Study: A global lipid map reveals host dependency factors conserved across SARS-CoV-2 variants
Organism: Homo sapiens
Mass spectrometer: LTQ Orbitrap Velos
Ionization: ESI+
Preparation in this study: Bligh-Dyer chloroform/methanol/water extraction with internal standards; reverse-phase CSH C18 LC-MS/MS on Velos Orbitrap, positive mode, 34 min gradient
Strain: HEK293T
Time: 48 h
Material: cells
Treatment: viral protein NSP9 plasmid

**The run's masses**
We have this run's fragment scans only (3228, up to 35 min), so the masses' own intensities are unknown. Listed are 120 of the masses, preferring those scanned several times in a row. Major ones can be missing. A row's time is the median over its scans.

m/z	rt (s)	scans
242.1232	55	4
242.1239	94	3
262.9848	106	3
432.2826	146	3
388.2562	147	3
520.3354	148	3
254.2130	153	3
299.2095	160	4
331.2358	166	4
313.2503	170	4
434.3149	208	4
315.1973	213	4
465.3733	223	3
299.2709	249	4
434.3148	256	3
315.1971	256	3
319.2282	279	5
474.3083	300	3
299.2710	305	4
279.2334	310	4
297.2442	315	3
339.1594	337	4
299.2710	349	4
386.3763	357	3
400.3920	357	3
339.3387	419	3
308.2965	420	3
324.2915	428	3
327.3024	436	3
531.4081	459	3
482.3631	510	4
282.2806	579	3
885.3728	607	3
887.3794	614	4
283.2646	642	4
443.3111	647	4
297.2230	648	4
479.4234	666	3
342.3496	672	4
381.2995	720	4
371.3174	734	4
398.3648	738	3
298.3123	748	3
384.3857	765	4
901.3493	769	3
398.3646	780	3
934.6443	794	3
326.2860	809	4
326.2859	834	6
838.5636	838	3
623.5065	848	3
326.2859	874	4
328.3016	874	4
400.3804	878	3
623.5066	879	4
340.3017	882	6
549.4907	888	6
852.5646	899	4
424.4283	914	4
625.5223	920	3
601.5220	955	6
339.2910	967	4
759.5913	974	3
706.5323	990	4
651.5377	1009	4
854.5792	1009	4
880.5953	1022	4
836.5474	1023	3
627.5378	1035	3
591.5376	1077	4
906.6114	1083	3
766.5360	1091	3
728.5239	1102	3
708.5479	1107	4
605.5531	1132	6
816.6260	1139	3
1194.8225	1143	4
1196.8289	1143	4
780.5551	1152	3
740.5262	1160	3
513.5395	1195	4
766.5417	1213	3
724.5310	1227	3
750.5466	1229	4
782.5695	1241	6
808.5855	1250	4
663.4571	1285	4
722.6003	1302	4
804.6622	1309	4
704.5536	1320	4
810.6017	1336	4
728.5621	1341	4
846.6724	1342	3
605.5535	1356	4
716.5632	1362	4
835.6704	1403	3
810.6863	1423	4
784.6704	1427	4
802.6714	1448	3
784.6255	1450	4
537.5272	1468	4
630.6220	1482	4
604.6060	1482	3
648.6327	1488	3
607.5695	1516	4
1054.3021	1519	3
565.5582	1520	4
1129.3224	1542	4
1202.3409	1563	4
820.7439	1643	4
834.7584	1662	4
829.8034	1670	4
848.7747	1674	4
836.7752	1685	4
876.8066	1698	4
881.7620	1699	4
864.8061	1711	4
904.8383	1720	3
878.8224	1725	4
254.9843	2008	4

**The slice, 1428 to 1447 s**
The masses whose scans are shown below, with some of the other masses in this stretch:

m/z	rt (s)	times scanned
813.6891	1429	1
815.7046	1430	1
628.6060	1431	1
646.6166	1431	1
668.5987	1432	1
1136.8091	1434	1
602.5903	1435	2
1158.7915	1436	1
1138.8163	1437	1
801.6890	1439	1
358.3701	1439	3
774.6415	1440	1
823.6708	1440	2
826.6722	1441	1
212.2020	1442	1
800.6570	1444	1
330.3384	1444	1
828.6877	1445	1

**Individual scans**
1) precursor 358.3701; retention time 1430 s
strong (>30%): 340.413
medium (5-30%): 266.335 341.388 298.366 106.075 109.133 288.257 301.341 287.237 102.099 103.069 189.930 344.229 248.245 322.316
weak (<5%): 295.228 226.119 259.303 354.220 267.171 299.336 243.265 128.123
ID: Best ion formula, uncertain: C22H48NO2+. A better scan would help confirm this.

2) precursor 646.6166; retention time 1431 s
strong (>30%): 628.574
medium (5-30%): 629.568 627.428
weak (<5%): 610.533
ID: Reads as inorganic or metal-containing ion. Estimated probability 0.65.

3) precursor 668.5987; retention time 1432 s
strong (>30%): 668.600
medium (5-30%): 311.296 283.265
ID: Likely the lipid Cer 42:3;O2 (C42H79NO3, [M+Na]+). This ion alone may not settle the call. Estimated probability 0.83.
Peak formulas, by exact mass: m/z 283.265 C18H35O2+; m/z 311.296 C20H39O2+; m/z 668.600 precursor

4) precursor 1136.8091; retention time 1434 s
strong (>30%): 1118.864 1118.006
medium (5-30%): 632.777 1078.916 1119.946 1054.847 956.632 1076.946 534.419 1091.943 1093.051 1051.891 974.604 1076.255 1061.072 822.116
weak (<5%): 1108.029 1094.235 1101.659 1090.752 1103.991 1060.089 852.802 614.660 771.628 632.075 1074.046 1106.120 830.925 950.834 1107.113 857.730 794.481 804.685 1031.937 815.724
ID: Best ion formula, uncertain: C60H114NO18+. A better scan would help confirm this.

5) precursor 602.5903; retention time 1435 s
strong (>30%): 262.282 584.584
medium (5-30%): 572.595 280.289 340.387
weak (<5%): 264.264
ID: Composition C40H76NO2+; not identified further. A better scan would help confirm this. Some main peaks are unassigned, so the spectrum may be mixed.

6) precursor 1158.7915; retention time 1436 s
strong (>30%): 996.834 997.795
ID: Best ion formula, uncertain: C60H113NNaO18+. This ion alone may not settle the call.

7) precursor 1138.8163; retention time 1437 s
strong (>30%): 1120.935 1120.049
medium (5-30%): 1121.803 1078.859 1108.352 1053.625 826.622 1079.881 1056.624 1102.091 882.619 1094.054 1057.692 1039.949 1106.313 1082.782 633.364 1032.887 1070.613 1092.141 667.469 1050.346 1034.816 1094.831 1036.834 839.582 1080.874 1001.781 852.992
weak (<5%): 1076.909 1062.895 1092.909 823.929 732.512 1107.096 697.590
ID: Best ion formula, uncertain: C60H114NO18+. The selected precursor is its M+2 isotope peak.

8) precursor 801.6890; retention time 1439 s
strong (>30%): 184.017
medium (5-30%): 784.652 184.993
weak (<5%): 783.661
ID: Ion C46H94N2O6P+, likely [M+H]+ of C46H93N2O6P; structure open. A better scan would help confirm this. Estimated probability 0.85.
Peak formulas, by exact mass: m/z 184.017 C7H7NO3P+

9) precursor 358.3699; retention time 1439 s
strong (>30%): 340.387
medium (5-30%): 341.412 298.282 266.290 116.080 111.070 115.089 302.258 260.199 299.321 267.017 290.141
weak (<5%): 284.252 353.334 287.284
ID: Best ion formula, uncertain: C22H48NO2+. Some main peaks are unassigned, so the spectrum may be mixed.

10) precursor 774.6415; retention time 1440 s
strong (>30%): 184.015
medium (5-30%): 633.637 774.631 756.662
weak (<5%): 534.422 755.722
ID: Best ion formula, uncertain: C44H89NO7P+. A better scan would help confirm this.

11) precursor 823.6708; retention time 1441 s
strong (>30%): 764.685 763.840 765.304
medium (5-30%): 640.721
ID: Elutes with scan 8, and together they fit one molecule, C46H93N2O6P, as [M+H]+ there and [M+Na]+ here. That would make the ion C46H93N2NaO6P+.

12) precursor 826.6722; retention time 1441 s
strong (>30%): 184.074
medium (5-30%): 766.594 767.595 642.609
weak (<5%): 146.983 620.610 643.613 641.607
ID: Ion C48H93NO7P+, likely [M+H]+ of C48H92NO7P; structure open. Estimated probability 0.89.
Peak formulas, by exact mass: m/z 184.074 C5H15NO4P+; m/z 766.594 C45H83O7P+•

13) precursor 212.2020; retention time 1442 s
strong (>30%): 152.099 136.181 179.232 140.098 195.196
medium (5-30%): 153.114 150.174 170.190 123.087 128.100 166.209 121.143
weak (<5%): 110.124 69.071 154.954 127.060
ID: Best ion formula, uncertain: C13H26NO+. A better scan would help confirm this. Some main peaks are unassigned, so the spectrum may be mixed.

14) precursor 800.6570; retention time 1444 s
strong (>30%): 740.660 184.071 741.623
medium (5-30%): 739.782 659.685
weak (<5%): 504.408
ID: Best ion formula, uncertain: C46H91NO7P+.

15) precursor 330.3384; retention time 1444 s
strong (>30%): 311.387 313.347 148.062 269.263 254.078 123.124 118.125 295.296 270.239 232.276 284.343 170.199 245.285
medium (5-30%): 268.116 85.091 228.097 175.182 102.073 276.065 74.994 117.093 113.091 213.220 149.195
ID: Best ion formula, uncertain: C20H44NO2+. Some main peaks are unassigned, so the spectrum may be mixed.

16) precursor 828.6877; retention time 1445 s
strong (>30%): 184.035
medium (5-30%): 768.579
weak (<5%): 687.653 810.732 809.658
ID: Best ion formula, uncertain: C48H95NO7P+. A better scan would help confirm this.

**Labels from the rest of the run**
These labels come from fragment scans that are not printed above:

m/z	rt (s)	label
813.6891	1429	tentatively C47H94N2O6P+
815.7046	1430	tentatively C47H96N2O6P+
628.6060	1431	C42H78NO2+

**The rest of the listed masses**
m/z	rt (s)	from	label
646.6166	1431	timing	probably [M+H]+ of the molecule that gives 668.5987 (likely Cer 42:3;O2)
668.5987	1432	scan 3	likely Cer 42:3;O2, C42H79NO3 [M+Na]+
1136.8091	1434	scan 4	tentatively C60H114NO18+
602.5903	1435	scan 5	probably C40H76NO2+ (the spectrum may be mixed)
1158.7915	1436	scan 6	tentatively C60H113NNaO18+
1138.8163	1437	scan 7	perhaps an isotope peak of C60H114NO18+
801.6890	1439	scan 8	probably C46H93N2O6P [M+H]+
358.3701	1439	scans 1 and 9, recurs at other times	tentatively C22H48NO2+ (perhaps background, or a peak's tail)
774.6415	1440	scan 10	tentatively C44H89NO7P+
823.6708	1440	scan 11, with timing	probably [M+Na]+ of the molecule that gives 801.6890 (C46H93N2O6P)
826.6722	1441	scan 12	probably C48H92NO7P [M+H]+
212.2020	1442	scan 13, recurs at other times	tentatively C13H26NO+ (the spectrum may be mixed) (perhaps background, or a peak's tail)
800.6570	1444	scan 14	tentatively C46H91NO7P+
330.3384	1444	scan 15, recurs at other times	tentatively C20H44NO2+ (the spectrum may be mixed) (perhaps background, or a peak's tail)
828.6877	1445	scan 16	tentatively C48H95NO7P+

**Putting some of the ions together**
- At 1432 s, 2 masses probably come from one molecule, likely Cer 42:3;O2 (C42H79NO3): 668.5987 [M+Na]+ and 646.6166 [M+H]+.
- At 1439 s, 2 masses probably come from one molecule, C46H93N2O6P: 801.6890 [M+H]+ and 823.6708 [M+Na]+.